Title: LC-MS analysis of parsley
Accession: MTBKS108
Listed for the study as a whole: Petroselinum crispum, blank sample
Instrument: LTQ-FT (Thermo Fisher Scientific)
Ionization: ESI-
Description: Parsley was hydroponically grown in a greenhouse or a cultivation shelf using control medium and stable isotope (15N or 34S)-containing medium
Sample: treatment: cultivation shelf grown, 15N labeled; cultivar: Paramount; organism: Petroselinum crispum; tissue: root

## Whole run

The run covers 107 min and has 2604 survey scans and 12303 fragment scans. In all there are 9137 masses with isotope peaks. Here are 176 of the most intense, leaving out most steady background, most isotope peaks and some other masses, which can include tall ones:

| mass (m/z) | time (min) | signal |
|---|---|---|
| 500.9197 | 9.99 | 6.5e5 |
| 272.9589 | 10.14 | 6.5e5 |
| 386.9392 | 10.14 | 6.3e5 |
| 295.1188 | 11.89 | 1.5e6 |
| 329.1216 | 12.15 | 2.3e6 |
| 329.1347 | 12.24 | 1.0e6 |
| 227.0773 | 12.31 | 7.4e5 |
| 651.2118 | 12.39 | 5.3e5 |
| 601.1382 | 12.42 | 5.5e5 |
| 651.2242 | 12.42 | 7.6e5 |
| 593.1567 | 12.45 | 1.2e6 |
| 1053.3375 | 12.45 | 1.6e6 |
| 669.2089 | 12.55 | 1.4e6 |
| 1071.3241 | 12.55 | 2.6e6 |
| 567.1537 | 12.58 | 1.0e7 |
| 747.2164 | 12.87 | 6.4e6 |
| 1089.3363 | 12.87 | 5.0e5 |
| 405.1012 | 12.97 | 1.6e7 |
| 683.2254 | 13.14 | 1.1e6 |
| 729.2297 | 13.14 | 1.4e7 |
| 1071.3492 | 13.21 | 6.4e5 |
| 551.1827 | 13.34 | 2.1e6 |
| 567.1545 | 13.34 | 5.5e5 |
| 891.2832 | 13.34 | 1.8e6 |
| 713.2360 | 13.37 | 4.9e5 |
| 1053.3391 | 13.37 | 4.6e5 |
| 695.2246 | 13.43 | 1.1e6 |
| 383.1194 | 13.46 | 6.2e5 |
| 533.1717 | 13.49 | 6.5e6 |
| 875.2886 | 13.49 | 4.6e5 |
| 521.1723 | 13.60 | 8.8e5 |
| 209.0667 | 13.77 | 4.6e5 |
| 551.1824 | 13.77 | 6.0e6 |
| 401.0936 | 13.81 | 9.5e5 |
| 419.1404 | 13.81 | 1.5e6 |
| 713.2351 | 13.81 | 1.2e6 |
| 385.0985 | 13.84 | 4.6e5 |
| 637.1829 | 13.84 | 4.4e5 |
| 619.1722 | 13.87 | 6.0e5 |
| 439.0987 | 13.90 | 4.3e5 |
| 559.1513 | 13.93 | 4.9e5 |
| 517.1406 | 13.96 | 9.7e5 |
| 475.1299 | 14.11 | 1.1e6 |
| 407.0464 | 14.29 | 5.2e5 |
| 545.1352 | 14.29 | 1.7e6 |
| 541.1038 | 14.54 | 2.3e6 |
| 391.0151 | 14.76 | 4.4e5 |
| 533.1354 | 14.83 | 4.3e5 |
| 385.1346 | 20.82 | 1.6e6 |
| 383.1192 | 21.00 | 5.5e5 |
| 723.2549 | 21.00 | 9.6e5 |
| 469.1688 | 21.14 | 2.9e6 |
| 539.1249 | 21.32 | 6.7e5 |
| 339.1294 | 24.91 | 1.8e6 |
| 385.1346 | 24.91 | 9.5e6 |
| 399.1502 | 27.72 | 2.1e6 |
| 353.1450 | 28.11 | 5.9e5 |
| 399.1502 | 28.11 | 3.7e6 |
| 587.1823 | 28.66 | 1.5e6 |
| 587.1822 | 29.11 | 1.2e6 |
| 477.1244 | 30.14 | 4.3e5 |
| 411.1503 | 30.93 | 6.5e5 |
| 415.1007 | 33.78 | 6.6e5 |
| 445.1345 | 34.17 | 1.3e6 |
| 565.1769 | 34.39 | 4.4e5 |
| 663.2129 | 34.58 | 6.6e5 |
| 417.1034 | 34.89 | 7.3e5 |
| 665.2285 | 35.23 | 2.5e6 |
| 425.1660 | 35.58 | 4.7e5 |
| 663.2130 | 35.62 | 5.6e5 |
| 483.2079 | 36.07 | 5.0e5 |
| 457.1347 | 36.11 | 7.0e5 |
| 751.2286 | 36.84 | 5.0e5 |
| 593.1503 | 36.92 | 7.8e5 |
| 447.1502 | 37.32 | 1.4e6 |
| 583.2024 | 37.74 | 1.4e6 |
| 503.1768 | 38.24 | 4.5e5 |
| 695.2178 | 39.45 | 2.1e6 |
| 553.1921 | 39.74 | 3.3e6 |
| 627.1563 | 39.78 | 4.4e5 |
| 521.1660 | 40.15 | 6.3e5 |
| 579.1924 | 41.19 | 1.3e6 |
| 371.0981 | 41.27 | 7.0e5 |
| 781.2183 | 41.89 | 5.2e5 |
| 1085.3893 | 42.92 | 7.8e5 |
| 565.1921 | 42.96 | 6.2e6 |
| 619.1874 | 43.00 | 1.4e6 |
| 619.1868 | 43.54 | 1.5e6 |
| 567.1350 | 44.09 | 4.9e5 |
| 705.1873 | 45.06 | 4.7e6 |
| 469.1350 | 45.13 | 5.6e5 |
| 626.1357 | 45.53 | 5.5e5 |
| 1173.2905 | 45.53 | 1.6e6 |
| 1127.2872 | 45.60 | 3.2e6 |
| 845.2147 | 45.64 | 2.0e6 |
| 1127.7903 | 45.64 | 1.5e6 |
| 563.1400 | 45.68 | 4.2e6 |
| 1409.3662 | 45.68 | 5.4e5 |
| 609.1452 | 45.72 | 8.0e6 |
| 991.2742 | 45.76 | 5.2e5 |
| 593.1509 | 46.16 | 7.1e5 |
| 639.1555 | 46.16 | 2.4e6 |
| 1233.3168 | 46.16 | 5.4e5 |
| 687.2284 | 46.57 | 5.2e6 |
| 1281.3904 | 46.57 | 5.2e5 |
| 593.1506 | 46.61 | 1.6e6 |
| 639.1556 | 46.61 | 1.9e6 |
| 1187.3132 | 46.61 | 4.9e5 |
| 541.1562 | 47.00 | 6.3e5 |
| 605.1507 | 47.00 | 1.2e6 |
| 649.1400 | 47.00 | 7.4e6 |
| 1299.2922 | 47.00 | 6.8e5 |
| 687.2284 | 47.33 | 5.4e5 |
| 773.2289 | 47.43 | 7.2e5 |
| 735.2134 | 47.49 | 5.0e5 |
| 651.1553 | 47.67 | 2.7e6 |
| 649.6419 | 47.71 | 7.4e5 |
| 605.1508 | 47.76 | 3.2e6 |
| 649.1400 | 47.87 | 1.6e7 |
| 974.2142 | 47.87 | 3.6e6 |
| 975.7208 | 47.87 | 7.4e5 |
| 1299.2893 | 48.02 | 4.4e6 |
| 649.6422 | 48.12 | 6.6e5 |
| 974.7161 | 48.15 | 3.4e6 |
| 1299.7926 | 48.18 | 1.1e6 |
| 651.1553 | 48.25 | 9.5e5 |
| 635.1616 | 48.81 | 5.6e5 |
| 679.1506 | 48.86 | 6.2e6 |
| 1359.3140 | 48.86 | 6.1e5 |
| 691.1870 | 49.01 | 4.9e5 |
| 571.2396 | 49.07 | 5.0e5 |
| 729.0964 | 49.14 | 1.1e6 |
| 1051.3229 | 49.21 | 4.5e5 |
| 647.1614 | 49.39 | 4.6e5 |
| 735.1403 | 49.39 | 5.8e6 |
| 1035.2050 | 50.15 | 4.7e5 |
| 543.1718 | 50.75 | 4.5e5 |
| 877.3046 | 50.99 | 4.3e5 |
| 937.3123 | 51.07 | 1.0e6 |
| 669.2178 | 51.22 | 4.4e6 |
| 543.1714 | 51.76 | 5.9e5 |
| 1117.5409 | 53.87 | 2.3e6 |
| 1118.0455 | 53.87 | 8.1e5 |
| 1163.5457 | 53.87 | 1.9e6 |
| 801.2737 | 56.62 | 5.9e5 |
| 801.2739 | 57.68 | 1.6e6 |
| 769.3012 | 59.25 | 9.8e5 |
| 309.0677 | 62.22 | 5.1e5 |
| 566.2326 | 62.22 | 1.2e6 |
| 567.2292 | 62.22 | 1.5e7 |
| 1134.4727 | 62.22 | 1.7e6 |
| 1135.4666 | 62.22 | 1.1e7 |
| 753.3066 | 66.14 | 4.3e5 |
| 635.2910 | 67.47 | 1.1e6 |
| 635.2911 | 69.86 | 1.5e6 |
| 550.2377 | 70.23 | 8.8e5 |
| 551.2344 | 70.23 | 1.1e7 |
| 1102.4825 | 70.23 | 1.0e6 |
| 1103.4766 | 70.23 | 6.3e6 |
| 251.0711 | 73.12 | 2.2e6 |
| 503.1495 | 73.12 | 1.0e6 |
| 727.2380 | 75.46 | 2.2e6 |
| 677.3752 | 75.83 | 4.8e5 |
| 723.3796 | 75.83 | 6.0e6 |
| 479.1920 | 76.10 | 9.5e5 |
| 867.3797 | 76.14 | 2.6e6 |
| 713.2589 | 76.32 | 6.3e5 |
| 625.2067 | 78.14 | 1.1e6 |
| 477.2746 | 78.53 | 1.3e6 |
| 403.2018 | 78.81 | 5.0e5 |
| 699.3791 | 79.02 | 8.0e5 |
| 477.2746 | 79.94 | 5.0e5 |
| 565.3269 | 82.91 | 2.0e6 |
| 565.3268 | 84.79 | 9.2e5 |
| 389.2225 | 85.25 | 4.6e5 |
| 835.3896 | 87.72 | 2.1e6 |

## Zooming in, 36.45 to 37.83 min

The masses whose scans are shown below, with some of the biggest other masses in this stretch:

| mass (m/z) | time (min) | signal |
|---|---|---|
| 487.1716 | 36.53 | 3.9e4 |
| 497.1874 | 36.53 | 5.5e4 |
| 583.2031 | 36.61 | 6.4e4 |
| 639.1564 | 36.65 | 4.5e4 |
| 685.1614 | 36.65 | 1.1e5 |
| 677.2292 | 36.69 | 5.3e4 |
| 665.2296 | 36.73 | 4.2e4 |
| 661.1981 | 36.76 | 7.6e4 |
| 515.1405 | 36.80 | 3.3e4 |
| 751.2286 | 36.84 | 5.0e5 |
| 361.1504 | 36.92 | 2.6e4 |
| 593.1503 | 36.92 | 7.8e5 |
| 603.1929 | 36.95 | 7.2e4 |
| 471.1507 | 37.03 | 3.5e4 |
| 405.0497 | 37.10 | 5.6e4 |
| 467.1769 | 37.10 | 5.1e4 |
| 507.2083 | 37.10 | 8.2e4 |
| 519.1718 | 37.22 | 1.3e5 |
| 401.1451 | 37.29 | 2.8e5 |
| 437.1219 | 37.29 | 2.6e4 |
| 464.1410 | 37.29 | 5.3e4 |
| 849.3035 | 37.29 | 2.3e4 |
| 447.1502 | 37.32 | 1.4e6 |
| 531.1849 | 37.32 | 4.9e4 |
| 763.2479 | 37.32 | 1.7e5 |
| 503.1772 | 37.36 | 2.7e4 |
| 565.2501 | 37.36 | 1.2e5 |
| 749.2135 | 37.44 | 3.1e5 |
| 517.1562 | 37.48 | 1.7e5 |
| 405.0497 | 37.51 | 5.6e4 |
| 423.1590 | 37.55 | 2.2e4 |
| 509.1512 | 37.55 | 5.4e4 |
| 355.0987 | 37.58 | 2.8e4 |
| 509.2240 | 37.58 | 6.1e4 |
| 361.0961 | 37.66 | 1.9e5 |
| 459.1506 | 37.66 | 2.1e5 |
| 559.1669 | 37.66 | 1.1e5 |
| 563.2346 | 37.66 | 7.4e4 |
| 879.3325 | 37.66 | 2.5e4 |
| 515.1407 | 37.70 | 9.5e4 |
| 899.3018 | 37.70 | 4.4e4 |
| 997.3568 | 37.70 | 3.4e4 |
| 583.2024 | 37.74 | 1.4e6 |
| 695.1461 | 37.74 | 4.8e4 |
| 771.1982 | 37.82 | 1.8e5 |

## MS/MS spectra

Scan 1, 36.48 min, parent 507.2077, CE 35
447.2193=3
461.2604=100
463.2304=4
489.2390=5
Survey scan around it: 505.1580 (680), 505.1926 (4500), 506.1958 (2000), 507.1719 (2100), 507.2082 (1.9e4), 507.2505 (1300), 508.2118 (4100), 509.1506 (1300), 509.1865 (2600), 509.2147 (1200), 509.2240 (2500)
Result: Ion formula probably C22H35O13-. This scan alone may not settle the call. Some main peaks are unassigned, so the spectrum may be mixed.

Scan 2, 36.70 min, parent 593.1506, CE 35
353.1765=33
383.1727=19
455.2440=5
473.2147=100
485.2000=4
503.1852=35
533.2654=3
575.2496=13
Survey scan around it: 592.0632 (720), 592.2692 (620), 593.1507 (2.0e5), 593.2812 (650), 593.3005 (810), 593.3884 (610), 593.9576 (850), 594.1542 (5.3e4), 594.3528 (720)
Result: Ion formula probably C27H29O15-. This scan alone may not settle the call. Some main peaks are unassigned, so the spectrum may be mixed.

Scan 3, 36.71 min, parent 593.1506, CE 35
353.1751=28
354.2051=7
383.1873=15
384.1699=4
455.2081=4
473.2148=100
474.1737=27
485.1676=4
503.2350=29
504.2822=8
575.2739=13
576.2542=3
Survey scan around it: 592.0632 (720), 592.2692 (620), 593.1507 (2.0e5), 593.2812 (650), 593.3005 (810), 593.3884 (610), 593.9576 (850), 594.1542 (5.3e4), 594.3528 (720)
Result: Ion formula probably C27H29O15-. This scan alone may not settle the call. Some main peaks are unassigned, so the spectrum may be mixed.

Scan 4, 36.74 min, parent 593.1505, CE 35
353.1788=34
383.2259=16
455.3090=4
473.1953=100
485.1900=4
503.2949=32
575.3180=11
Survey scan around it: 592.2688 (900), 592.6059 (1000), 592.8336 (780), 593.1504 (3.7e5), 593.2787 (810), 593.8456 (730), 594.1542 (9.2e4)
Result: Ion formula probably C27H29O15-. This scan alone may not settle the call. Some main peaks are unassigned, so the spectrum may be mixed.

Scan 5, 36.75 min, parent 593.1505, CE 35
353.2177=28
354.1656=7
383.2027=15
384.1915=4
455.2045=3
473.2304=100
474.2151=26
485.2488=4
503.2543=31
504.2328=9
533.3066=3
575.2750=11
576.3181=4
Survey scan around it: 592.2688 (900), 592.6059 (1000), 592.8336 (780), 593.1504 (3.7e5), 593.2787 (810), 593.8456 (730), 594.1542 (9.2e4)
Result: Ion formula probably C27H29O15-. This scan alone may not settle the call. Some main peaks are unassigned, so the spectrum may be mixed.

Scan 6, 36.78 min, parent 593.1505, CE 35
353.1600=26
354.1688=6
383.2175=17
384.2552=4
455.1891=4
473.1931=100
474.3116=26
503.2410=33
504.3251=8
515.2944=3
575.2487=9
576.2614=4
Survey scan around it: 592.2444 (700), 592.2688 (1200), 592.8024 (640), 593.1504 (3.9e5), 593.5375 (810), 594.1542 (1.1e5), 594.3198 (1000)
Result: Ion formula probably C27H29O15-. This scan alone may not settle the call. Some main peaks are unassigned, so the spectrum may be mixed.

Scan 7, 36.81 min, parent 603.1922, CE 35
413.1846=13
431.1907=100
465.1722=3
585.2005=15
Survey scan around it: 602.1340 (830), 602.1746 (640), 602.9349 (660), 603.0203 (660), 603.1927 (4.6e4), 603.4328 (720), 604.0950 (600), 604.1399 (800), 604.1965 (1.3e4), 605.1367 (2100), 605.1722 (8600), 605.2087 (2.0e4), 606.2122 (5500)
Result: Formula candidates: C20H36N4O15P-, score 0.09.

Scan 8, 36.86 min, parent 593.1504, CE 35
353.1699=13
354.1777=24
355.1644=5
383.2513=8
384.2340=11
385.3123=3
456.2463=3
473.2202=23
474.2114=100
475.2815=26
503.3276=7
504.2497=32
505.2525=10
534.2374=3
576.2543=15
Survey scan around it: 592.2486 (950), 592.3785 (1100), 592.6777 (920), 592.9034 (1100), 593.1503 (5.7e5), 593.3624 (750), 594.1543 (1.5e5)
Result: Ion formula probably C27H29O15-. This ion alone may not settle the call. Some main peaks are unassigned, so the spectrum may be mixed.

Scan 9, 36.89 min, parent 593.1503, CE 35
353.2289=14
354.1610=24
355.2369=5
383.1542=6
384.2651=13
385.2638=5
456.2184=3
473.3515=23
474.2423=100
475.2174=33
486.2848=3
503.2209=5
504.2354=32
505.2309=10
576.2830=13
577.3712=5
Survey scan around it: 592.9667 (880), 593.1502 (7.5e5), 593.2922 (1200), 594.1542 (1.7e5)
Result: Ion formula probably C27H29O15-. This ion alone may not settle the call. Some main peaks are unassigned, so the spectrum may be mixed.

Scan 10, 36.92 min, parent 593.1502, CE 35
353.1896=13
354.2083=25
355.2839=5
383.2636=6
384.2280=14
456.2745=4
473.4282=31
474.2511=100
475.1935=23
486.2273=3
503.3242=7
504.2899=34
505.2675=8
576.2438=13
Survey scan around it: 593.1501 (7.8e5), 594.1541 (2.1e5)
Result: Ion formula probably C27H29O15-. This ion alone may not settle the call. Some main peaks are unassigned, so the spectrum may be mixed.

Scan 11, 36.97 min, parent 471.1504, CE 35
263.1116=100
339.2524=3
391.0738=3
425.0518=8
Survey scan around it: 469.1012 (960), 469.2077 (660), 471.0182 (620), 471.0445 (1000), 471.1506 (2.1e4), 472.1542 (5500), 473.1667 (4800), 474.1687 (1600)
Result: Formula candidates: C25H29O5P2-, score 0.24.

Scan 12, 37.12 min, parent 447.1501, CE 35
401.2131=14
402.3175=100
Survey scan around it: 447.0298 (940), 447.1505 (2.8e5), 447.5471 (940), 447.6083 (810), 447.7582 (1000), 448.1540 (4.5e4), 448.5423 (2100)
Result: Ion formula probably C19H27O12-. Some main peaks are unassigned, so the spectrum may be mixed.

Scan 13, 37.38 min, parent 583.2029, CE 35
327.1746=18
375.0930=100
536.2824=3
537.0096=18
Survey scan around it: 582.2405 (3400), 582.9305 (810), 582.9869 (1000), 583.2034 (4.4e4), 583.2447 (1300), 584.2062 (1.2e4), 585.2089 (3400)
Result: Ion formula probably C27H35O14-.
Fragment ions: m/z 327.1746 C24H23O-; m/z 375.0930 C15H19O11-

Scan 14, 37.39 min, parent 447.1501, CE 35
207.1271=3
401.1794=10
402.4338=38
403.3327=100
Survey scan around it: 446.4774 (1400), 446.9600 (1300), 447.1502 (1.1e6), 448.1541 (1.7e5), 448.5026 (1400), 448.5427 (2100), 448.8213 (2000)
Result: Ion formula probably C19H27O12-. Some main peaks are unassigned, so the spectrum may be mixed.

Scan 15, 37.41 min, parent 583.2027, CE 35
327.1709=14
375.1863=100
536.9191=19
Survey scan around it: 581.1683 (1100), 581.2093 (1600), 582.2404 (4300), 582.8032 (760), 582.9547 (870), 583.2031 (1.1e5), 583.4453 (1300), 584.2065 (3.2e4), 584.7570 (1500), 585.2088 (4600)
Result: Ion formula probably C27H35O14-. This scan alone may not settle the call.

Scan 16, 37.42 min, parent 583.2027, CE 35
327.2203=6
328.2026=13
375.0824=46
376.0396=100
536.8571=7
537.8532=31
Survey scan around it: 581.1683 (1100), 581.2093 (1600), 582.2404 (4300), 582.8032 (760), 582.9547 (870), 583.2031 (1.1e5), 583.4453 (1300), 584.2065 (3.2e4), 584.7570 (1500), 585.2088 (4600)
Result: Ion formula probably C27H35O14-. This scan alone may not settle the call. Some main peaks are unassigned, so the spectrum may be mixed.

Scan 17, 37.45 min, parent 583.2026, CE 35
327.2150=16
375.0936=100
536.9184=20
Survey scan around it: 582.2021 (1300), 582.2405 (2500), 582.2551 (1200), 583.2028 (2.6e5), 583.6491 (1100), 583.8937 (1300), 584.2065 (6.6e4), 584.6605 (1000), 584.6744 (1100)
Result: Ion formula probably C27H35O14-.
Fragment ions: m/z 375.0936 C15H19O11-

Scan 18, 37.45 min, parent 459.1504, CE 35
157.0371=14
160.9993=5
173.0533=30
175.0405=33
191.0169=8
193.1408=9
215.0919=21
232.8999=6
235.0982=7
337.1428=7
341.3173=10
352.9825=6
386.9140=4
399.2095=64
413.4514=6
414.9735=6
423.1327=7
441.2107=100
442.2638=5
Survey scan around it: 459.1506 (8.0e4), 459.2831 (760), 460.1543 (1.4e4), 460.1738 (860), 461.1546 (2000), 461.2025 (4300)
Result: Ion formula probably C20H27O12-. Some main peaks are unassigned, so the spectrum may be mixed.

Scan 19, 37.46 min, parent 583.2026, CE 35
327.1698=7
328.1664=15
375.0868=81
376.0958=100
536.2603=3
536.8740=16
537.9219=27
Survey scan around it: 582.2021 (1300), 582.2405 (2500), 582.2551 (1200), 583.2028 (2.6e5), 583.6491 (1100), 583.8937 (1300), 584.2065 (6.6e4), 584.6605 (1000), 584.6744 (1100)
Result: Ion formula probably C27H35O14-. This scan alone may not settle the call. Some main peaks are unassigned, so the spectrum may be mixed.

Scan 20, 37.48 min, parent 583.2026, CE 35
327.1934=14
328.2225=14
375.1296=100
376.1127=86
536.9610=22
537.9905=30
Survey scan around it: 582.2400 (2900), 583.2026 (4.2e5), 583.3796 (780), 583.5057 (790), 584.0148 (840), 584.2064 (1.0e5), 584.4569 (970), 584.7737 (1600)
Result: Ion formula probably C27H35O14-. This scan alone may not settle the call.

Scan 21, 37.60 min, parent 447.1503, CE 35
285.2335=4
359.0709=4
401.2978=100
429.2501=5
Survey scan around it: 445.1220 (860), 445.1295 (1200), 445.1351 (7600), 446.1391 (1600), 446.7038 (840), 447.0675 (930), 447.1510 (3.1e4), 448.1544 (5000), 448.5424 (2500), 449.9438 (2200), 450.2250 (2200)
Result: Ion formula probably C19H27O12-. Some main peaks are unassigned, so the spectrum may be mixed.

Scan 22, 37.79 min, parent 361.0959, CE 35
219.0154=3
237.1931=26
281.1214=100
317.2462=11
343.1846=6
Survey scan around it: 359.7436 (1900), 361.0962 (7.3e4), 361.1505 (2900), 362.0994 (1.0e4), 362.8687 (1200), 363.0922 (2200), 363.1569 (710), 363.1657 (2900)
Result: Formula candidates: C15H21O8S-, score 0.81. Top candidate: [M-H]- of C15H22O8S.

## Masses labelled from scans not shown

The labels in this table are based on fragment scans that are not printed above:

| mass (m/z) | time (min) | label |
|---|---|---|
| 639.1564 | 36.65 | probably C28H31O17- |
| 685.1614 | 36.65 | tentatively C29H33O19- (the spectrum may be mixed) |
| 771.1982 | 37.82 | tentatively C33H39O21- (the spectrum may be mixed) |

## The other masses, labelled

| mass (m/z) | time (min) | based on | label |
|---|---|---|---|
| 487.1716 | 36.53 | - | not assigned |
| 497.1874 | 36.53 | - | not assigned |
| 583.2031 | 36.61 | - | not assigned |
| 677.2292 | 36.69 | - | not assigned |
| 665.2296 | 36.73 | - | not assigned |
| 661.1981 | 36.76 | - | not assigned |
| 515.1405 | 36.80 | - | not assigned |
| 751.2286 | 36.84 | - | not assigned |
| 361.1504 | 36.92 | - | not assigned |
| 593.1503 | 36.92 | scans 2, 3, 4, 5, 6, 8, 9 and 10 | tentatively C27H29O15- (the spectrum may be mixed) |
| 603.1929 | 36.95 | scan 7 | not assigned |
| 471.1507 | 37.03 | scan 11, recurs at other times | not assigned (perhaps background, or a peak's tail) |
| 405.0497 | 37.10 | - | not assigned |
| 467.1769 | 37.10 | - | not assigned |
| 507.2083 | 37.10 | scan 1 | tentatively C22H35O13- (the spectrum may be mixed) |
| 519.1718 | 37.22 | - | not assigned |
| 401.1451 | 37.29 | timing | probably [M-H]- of the molecule that gives 447.1502 (tentatively C18H26O10) |
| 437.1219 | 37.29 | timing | probably [M+Cl]- of the molecule that gives 447.1502 (tentatively C18H26O10) |
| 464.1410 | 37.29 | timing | probably [M+NO3]- of the molecule that gives 447.1502 (tentatively C18H26O10) |
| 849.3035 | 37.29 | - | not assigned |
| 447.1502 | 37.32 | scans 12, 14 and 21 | tentatively C19H27O12- (the spectrum may be mixed), which with 401.1451, 437.1219 and 464.1410 fits [M+HCOO]- of C18H26O10 |
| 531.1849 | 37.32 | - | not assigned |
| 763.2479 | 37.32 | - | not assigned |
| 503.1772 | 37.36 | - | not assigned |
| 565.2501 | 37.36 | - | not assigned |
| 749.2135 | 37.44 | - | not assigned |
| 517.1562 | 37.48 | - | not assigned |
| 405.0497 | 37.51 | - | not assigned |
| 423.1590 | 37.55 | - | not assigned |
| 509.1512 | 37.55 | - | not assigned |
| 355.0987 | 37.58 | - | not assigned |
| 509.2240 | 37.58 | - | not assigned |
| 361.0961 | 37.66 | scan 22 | not assigned |
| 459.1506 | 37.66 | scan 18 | tentatively C20H27O12- (the spectrum may be mixed) |
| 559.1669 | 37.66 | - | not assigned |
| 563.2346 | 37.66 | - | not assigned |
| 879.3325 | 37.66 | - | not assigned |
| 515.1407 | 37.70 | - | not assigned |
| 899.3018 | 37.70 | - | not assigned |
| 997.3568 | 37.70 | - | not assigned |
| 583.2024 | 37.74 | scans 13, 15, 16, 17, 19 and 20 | tentatively C27H35O14- |
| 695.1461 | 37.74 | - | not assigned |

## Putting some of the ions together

- At 37.32 min, 4 masses probably come from one molecule, C18H26O10: 447.1502 [M+HCOO]-, 401.1451 [M-H]-, 437.1219 [M+Cl]- and 464.1410 [M+NO3]-.